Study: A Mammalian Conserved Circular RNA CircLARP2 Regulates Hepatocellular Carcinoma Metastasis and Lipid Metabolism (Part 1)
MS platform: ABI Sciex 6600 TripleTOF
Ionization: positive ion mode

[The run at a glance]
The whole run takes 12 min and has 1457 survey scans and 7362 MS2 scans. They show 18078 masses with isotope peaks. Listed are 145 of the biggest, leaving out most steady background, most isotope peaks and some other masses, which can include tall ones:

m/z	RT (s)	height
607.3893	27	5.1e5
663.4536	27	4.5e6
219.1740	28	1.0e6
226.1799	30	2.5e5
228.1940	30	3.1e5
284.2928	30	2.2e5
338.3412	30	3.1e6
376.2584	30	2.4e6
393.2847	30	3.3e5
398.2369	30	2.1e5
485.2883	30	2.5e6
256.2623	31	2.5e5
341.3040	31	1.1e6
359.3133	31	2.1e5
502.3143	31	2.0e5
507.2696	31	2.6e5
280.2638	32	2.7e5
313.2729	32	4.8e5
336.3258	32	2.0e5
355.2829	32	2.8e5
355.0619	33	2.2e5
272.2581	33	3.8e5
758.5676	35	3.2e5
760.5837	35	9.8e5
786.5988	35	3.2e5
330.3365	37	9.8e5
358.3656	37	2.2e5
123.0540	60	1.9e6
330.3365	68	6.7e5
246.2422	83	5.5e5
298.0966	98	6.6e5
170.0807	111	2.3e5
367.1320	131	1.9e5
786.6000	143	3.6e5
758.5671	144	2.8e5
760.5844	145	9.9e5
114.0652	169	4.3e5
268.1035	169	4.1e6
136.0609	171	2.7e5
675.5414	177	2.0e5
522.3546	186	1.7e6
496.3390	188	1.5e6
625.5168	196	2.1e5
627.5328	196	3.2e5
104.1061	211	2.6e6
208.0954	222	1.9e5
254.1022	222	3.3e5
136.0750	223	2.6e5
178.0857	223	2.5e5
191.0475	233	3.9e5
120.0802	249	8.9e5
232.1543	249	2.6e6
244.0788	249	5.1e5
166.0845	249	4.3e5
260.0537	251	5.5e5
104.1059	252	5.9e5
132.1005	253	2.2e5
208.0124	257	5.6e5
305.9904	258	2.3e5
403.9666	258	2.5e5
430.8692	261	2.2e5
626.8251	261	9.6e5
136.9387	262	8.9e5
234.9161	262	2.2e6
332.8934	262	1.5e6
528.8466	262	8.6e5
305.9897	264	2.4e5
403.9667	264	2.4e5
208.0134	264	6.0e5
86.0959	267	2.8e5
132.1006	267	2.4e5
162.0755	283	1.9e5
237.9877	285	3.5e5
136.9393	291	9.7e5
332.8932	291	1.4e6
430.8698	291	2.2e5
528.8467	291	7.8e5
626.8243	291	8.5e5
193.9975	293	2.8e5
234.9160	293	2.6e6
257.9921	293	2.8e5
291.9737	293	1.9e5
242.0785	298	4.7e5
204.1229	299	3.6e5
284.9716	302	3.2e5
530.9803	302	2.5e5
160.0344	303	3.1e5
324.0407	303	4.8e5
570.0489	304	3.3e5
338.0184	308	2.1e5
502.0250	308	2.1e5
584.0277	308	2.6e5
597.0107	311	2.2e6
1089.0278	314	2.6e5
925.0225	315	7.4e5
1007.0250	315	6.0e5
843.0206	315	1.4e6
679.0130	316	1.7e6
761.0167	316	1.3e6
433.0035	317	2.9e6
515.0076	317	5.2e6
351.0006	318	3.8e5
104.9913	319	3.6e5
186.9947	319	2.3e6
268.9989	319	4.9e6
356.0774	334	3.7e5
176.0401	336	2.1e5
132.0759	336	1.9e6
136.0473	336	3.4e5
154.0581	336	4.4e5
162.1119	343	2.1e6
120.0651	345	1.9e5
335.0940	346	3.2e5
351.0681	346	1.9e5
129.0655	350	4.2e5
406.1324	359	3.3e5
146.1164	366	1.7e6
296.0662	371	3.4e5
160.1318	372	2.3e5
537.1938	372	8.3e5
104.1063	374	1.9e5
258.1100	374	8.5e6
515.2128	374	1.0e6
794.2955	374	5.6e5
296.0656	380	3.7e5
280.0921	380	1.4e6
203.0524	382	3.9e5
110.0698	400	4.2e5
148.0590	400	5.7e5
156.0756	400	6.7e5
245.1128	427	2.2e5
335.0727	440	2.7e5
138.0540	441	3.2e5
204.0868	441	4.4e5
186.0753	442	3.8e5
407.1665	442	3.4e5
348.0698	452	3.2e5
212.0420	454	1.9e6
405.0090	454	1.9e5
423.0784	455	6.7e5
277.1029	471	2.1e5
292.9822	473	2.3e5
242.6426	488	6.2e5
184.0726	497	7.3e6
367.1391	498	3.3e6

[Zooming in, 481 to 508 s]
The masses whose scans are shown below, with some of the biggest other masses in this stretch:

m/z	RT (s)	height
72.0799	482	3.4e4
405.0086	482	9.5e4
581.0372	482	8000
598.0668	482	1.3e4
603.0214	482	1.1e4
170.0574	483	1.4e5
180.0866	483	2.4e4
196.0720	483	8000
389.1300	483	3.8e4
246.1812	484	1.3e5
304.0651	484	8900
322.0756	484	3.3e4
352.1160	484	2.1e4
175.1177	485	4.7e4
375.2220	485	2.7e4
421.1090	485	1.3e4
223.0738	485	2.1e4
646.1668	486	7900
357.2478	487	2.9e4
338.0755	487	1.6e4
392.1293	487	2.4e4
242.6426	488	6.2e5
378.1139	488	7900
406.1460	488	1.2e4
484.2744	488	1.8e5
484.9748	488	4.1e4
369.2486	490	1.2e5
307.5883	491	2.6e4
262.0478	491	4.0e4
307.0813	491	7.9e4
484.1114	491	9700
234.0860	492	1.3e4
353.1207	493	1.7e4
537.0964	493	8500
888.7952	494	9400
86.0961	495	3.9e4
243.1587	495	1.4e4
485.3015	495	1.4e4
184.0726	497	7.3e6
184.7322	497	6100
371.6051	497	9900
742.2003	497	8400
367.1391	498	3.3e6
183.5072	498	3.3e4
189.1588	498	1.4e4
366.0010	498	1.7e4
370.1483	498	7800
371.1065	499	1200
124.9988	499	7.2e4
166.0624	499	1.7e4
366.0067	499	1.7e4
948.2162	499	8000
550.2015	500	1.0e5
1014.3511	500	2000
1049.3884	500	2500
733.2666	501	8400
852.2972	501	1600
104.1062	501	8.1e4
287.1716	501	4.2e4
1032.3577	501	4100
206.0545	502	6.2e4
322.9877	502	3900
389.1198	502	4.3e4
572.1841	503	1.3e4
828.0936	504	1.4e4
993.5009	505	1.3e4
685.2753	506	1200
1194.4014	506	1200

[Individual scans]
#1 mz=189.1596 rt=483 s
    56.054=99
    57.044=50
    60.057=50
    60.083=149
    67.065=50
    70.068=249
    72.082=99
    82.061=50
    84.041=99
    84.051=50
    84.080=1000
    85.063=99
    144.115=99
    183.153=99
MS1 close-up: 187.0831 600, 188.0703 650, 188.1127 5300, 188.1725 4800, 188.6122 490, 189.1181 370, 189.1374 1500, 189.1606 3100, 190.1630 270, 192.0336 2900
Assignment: Tentative composition C9H21N2O2+. This spectrum alone may not be enough to confirm it.
Assigned peaks:
57.044: C2H5N2+ (C7H16O2 lost)
72.082: C4H10N+ (C5H11NO2 lost)
84.080: C5H10N+ (C4H11NO2 lost)

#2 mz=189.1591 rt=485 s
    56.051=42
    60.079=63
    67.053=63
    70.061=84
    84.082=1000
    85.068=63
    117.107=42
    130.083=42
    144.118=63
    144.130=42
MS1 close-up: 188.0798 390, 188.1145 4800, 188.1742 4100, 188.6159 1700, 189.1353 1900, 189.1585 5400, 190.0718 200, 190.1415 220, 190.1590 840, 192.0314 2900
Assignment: The ion is C9H21N2O2+. Likely class: Carboxylic acids and derivatives. A better scan would help confirm this.
Assigned peaks:
56.051: C3H6N+ (C6H15NO2 lost)
67.053: C5H7+
84.082: C5H10N+ (C4H11NO2 lost)

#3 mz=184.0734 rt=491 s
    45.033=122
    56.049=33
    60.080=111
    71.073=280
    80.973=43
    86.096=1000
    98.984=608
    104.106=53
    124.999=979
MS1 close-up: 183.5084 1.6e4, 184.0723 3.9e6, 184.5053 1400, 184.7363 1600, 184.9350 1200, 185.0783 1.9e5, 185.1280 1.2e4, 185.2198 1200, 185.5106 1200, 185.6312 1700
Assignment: The ion is C5H15NO4P+.
Assigned peaks:
45.033: C2H5O+ (C3H10NO3P lost)
60.080: C3H10N+ (C2H5O4P lost)
80.973: H2O3P+ (C5H13NO lost)
86.096: C5H12N+ (H3PO4 lost)
98.984: H4O4P+ (C5H11N lost)
104.106: C5H14NO+ (HPO3 lost)
124.999: C2H6O4P+ (C3H9N lost)

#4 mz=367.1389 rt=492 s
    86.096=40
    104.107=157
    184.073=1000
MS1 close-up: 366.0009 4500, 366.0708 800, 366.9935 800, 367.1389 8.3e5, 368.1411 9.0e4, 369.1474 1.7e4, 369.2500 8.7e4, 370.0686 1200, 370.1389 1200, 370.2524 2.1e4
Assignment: Comes out with scan 3, and the two masses fit one molecule, C5H14NO4P, as [M+H]+ there and [2M+H]+ here. That would make the ion C10H29N2O8P2+.
Assigned peaks:
86.096: C5H12N+
104.107: C5H14NO+
184.073: C5H15NO4P+ (C5H14NO4P lost)

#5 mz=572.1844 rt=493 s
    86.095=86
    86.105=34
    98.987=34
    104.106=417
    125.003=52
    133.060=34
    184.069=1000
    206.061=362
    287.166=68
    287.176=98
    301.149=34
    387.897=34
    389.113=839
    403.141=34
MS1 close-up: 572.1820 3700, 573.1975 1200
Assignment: By mass alone: 104.106 C5H14NO+, 86.095 C5H12N+. No confident formula. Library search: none.

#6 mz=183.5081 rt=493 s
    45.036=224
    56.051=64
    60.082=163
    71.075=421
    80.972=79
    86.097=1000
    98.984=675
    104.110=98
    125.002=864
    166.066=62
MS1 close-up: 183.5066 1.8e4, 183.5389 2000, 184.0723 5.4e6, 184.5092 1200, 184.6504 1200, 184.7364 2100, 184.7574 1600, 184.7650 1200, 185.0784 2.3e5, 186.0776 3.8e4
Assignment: No confident formula. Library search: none. The spectrum may be mixed.

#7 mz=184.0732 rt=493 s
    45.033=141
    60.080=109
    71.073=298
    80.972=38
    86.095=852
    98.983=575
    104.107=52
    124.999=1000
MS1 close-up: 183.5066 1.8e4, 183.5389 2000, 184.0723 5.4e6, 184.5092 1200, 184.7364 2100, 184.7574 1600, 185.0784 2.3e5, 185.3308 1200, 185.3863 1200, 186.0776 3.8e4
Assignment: The ion is C5H15NO4P+.
Assigned peaks:
45.033: C2H5O+ (C3H10NO3P lost)
60.080: C3H10N+ (C2H5O4P lost)
86.095: C5H12N+ (H3PO4 lost)
98.983: H4O4P+ (C5H11N lost)
104.107: C5H14NO+ (HPO3 lost)
124.999: C2H6O4P+ (C3H9N lost)

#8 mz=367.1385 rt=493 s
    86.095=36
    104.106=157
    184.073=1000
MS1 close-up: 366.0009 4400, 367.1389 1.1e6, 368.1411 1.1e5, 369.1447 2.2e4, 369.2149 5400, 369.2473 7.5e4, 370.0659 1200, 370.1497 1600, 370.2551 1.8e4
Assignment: Appears at about the same time as scan 3, and together they fit one molecule, C5H14NO4P, as [M+H]+ there and [2M+H]+ here. The ion is then C10H29N2O8P2+.
Assigned peaks:
104.106: C5H14NO+
184.073: C5H15NO4P+ (C5H14NO4P lost)

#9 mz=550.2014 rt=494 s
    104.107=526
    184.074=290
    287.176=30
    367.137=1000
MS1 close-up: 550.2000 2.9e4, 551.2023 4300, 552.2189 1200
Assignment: By mass alone: 104.107 C5H14NO+. Tentative formulas, best first: C23H37NO12P+, score 0.20. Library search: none.

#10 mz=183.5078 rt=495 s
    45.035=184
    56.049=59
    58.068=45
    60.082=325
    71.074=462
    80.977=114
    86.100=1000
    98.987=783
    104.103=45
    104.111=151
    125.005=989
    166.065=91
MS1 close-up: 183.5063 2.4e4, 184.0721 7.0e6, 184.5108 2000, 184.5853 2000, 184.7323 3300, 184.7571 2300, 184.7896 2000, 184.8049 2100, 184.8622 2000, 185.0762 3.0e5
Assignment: No confident formula. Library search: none. The spectrum may be mixed.

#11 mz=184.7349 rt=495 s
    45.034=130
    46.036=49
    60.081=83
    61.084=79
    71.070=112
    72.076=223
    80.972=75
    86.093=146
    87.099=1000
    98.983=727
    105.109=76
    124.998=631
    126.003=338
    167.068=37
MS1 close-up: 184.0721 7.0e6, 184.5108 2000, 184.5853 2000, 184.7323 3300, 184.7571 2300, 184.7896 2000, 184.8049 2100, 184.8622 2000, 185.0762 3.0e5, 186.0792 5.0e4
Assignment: No confident formula. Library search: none. The spectrum may be mixed.

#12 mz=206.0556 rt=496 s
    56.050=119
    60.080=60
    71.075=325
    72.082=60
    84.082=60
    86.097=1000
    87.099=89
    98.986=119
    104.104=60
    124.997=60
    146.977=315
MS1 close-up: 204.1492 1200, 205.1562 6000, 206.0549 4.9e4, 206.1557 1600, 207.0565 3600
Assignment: Elutes with scan 3, and the two masses fit one molecule, C5H14NO4P, as [M+H]+ there and [M+Na]+ here. So this ion is probably C5H14NNaO4P+.
Assigned peaks:
56.050: C3H6N+
60.080: C3H10N+ (C2H4NaO4P lost)
72.082: C4H10N+ (CH4NaO4P lost)
84.082: C5H10N+
86.097: C5H12N+ (H2NaO4P lost)
98.986: H4O4P+ (C5H10NNa lost)

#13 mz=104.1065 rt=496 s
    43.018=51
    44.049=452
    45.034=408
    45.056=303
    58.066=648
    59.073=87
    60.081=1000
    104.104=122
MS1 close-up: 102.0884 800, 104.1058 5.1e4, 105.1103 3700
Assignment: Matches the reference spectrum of Choline. Formula C5H14NO, ion [M]+, structure C[N+](C)(C)CCO. Belongs to Organonitrogen compounds.
Assigned peaks:
43.018: C2H3O+
44.049: C2H6N+ (C3H8O lost)
45.034: C2H5O+ (C3H9N lost)
58.066: C3H8N+ dimethyliminium
60.081: C3H10N+ protonated trimethylamine

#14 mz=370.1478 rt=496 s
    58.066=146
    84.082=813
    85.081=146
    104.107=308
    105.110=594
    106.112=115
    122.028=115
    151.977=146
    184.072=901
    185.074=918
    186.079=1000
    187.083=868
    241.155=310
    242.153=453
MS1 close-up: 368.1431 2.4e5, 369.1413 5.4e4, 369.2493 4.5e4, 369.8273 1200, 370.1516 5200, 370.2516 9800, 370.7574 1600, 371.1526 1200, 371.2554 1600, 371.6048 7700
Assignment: By mass alone: 104.107 C5H14NO+, 84.082 C5H10N+, 58.066 C3H8N+. No confident formula. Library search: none.

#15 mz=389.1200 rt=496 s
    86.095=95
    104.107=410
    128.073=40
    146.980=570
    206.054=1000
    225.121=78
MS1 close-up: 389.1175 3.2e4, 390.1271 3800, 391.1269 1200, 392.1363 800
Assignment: Comes out with scan 3, and together they fit one molecule, C5H14NO4P, as [M+H]+ there and [2M+Na]+ here. Tentatively Phosphocholine, C[N+](C)(C)CCOP(=O)([O-])O (C5H14NO4P, [2M+Na]+). This ion alone may not settle the call.
Assigned peaks:
104.107: C5H14NO+
206.054: C5H14NNaO4P+ (C5H14NO4P lost)

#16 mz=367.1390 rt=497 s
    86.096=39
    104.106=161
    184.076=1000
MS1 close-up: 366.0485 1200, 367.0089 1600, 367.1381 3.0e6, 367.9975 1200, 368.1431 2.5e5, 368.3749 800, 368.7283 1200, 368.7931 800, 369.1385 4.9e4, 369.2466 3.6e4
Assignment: Appears at about the same time as scan 15, and the two masses fit one molecule, C5H14NO4P, as [2M+Na]+ there and [2M+H]+ here. So this ion is probably C10H29N2O8P2+.
Assigned peaks:
104.106: C5H14NO+

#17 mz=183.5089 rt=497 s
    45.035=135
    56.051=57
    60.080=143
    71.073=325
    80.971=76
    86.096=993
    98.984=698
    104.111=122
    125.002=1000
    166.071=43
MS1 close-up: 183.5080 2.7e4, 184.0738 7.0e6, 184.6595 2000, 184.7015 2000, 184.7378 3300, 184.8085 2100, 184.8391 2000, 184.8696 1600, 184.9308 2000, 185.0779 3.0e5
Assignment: No confident formula. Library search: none. The spectrum may be mixed.

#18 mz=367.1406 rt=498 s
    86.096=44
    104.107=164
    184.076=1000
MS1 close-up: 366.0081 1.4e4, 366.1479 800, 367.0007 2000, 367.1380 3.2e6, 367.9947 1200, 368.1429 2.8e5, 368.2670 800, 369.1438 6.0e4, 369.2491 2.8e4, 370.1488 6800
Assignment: Comes out with scan 15, and together they fit one molecule, C5H14NO4P, as [2M+Na]+ there and [2M+H]+ here. That would make the ion C10H29N2O8P2+.
Assigned peaks:
86.096: C5H12N+
104.107: C5H14NO+

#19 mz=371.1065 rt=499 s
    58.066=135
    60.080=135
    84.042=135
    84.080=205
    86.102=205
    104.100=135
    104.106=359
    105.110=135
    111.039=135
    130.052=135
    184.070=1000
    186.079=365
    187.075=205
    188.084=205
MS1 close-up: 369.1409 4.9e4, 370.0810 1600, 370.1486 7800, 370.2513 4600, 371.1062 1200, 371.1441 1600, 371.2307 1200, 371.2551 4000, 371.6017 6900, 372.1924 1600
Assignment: By mass alone: 104.106 C5H14NO+, 84.080 C5H10N+, 60.080 C3H10N+, 58.066 C3H8N+. No confident formula. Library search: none. The spectrum may be mixed.

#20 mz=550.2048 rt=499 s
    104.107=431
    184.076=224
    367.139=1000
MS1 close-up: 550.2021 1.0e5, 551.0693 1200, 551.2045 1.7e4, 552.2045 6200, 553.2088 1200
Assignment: By mass alone: 104.107 C5H14NO+. Tentative formulas, best first: C30H32NO9+, score 0.13. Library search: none.

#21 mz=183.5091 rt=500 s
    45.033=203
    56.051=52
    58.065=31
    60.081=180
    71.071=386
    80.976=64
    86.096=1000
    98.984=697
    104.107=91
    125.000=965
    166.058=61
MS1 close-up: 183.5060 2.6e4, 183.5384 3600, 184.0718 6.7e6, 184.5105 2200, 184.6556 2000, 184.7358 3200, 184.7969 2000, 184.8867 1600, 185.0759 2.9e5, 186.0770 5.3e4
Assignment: No confident formula. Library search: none.

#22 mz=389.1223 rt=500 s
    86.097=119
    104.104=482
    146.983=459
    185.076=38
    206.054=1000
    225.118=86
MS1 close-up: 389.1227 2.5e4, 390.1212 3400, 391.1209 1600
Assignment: Appears at about the same time as scan 3, and together they fit one molecule, C5H14NO4P, as [M+H]+ there and [2M+Na]+ here. The ion is then C10H28N2NaO8P2+.
Assigned peaks:
86.097: C5H12N+
206.054: C5H14NNaO4P+ (C5H14NO4P lost)

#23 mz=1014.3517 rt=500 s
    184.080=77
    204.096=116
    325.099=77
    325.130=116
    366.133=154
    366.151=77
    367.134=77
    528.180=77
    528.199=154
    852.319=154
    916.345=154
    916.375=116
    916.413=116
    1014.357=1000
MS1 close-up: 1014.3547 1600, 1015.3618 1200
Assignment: Tentative composition C38H64NO30+. This ion alone may not settle the call.
Assigned peaks:
184.080: C5H14NO6+
325.130: C16H21O7+
366.133: C21H20NO5+
916.345: C34H62NO27+ (C4H2O3 lost)
1014.357: precursor

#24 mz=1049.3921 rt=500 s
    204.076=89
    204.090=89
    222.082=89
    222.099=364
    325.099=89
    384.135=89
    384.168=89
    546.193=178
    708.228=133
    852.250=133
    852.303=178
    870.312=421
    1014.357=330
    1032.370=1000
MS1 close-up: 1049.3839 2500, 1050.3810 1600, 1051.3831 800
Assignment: Tentative composition C38H69N2O31+. This ion alone may not settle the call.
Assigned peaks:
222.099: C8H16NO6+
852.250: C27H50NO29+ (C11H19NO2 lost)
852.303: C32H54NO25+ (C6H15NO6 lost)
870.312: C32H56NO26+ (C6H13NO5 lost)
1014.357: C38H64NO30+ (H2O + NH3 lost)
1032.370: C38H66NO31+ (NH3 lost)

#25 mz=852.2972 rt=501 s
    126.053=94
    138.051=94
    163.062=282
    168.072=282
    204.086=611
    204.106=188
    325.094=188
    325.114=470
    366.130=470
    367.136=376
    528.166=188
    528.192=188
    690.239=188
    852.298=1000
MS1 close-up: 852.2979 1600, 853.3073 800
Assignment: Tentative composition C32H54NO25+.
Assigned peaks:
204.086: C8H14NO5+
325.114: C12H21O10+
528.192: C20H34NO15+
690.239: C26H44NO20+ (C6H10O5 lost)
852.298: precursor
Possible structures (probability):
0.07 Man4GlcNAc-IV, CC(=O)NC1C(O)OC(CO)C(OC2OC(COC3OC(CO)C(O)C(O)C3O)C(O)C(OC3OC(CO)C(O)C(O)C3OC3OC(CO)C(O)C(O)C3O)C2O)C1O as [M+H-H2O]+
0.05 Man4GlcNAc-III, CC(=O)NC1C(O)OC(CO)C(OC2OC(COC3OC(CO)C(O)C(OC4OC(CO)C(O)C(O)C4O)C3O)C(O)C(OC3OC(CO)C(O)C(O)C3O)C2O)C1O as [M+H-H2O]+
0.04 6-Man4GlcNAc-II, CC(=O)NC1C(O)OC(CO)C(OC2OC(COC3OC(CO)C(O)C(OC4OC(CO)C(O)C(O)C4OC4OC(CO)C(O)C(O)C4O)C3O)C(O)C(O)C2O)C1O as [M+H-H2O]+
0.04 CC(=O)NC1C2OC(CO)C(O)C1OC1OC(C(O)COC3OC(CO)C(OC4OC(COC5OC(CO)C(O)C(O)C5O)C(O)C(O)C4O)C(O2)C3O)C(O)C1O as [M+H]+
0.80 other

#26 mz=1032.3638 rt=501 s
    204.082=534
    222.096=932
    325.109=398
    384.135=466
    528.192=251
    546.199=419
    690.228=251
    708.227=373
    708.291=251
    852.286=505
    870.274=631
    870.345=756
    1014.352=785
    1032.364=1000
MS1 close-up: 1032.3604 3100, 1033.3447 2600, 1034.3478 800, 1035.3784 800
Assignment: Likely formula C38H65NO31 ([M+H]+, ion C38H66NO31+). Likely class: Organooxygen compounds.
Assigned peaks:
204.082: C15H10N+
222.096: C8H16NO6+
690.228: C22H44NO23+
708.291: C27H50NO20+
852.286: C28H54NO28+ (C10H12O3 lost)
870.274: C31H52NO27+ (C7H14O4 lost)
870.345: C33H60NO25+ (C5H6O6 lost)
1014.352: C38H64NO30+ (H2O lost)
1032.364: precursor
Possible structures for C38H65NO31 [M+H]+ (probability):
0.07 CC(=O)NC1C(O)OC(CO)C(OC2OC(COC3OC(COC4OC(CO)C(O)C(O)C4O)C(O)C(OC4OC(CO)C(O)C(O)C4O)C3O)C(O)C(O)C2O)C1OC1OC(CO)C(O)C(O)C1O
0.04 CC(=O)NC1C(OC2C(O)C(COC3OC(CO)C(O)C(O)C3O)OC(OCC3OC(OCC4OC(O)C(O)C(OC5OC(CO)C(O)C(O)C5O)C4O)C(O)C(O)C3O)C2O)OC(CO)C(O)C1O
0.04 CC(=O)NC1C(O)OC(COC2OC(CO)C(O)C(OC3OC(CO)C(O)C(O)C3O)C2OC2OC(CO)C(O)C(O)C2O)C(OC2OC(C(O)CO)C(O)C2OC2OC(C(O)CO)C(O)C2O)C1O
0.03 CC(=O)NC1C(O)OC(CO)C(OC2OC(COC3OC(COC4OC(CO)C(O)C(O)C4O)C(O)C(OC4OC(CO)C(O)C(O)C4O)C3O)C(O)C(OC3OC(CO)C(O)C(O)C3O)C2O)C1O
0.82 other

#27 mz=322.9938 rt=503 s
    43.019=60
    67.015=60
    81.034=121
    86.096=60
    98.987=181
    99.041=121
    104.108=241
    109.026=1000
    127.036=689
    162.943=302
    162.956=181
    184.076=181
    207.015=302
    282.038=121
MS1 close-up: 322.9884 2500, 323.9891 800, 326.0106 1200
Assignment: By mass alone: 104.108 C5H14NO+, 86.096 C5H12N+, 43.019 C2H3O+. No confident formula. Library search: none.

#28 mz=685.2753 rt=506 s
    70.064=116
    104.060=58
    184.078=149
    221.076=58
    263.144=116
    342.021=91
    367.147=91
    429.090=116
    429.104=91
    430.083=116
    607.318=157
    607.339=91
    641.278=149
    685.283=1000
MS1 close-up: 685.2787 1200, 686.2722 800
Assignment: By mass alone: 70.064 C4H8N+. No confident formula. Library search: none.

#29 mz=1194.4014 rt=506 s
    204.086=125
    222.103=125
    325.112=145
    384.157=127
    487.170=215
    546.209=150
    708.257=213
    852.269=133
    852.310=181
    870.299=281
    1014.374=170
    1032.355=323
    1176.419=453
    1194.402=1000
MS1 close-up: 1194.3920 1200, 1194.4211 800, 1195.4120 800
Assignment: Precursor loses C6H10O5 to 1032.355, C12H20O10 to 870.299. No confident formula. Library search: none.

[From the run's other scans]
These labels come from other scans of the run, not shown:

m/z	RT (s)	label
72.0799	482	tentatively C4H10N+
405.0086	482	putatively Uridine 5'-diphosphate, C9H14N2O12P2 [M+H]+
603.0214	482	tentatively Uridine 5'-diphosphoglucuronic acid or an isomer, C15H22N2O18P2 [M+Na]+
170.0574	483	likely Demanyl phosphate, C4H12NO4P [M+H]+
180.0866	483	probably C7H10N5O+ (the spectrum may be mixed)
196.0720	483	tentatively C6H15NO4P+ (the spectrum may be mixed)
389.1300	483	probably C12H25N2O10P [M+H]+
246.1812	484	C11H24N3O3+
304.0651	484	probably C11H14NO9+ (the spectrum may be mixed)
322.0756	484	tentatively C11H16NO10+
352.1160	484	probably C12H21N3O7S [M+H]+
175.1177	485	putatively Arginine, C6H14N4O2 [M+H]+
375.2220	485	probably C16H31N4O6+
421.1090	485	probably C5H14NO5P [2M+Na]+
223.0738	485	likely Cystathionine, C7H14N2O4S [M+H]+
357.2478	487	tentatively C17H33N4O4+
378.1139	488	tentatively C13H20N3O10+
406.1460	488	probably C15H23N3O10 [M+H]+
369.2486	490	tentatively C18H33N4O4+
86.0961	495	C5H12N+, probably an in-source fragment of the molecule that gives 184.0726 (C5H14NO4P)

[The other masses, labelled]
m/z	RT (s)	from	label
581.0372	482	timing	probably [M+H]+ of the molecule that gives 603.0214 (tentatively Uridine 5'-diphosphoglucuronic acid or an isomer)
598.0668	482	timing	probably [M+NH4]+ of the molecule that gives 603.0214 (tentatively Uridine 5'-diphosphoglucuronic acid or an isomer)
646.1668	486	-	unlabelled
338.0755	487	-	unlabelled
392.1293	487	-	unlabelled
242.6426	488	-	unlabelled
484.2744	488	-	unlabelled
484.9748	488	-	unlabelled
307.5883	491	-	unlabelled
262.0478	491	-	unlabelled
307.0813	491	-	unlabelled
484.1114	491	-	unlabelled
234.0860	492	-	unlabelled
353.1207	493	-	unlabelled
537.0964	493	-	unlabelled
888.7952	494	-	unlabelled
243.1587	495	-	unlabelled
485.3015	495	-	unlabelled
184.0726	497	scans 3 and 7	C5H15NO4P+, which with 86.0961 and 124.9988 fits [M+H]+ of C5H14NO4P
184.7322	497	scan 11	unlabelled
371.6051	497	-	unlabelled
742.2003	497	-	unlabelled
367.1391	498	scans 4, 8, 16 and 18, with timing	probably [2M+H]+ of the molecule that gives 389.1198 (tentatively Phosphocholine)
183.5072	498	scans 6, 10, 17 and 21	unlabelled
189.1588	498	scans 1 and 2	tentatively C9H21N2O2+
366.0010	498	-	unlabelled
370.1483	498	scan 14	unlabelled
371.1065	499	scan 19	unlabelled
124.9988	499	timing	probably an in-source fragment of the molecule that gives 184.0726 (C5H14NO4P)
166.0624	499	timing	probably [M+H-H2O]+ of the molecule that gives 389.1198 (tentatively Phosphocholine)
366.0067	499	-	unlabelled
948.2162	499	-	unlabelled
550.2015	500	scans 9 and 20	unlabelled
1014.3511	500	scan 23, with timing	C38H64NO30+, probably an in-source fragment of the molecule that gives 1032.3577 (C38H65NO31)
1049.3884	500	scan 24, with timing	probably [M+NH4]+ of the molecule that gives 1032.3577 (C38H65NO31)
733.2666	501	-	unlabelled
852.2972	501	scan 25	tentatively C32H54NO25+
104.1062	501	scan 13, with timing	putatively Choline, C5H14NO [M]+, though it may just be an in-source fragment of the molecule that gives 389.1198 (tentatively Phosphocholine)
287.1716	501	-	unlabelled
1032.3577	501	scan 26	probably C38H65NO31 [M+H]+
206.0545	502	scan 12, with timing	probably [M+Na]+ of the molecule that gives 389.1198 (tentatively Phosphocholine)
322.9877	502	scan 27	unlabelled
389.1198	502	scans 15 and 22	tentatively Phosphocholine, C5H14NO4P [2M+Na]+
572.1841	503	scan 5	unlabelled
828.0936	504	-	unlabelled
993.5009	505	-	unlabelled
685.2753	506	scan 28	unlabelled
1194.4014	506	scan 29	unlabelled

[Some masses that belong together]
- At 482 s, 3 masses probably come from one molecule, tentatively Uridine 5'-diphosphoglucuronic acid or an isomer (C15H22N2O18P2): 603.0214 [M+Na]+, 581.0372 [M+H]+ and 598.0668 [M+NH4]+.
- At 497 s, 3 masses probably come from one molecule, C5H14NO4P: 184.0726 [M+H]+, 86.0961 fragment and 124.9988 fragment.
- At 501 s, 3 masses probably come from one molecule, C38H65NO31: 1032.3577 [M+H]+, 1049.3884 [M+NH4]+ and 1014.3511 fragment.
- At 502 s, 4 masses probably come from one molecule, tentatively Phosphocholine (C5H14NO4P): 389.1198 [2M+Na]+, 206.0545 [M+Na]+, 166.0624 [M+H-H2O]+ and 367.1391 [2M+H]+.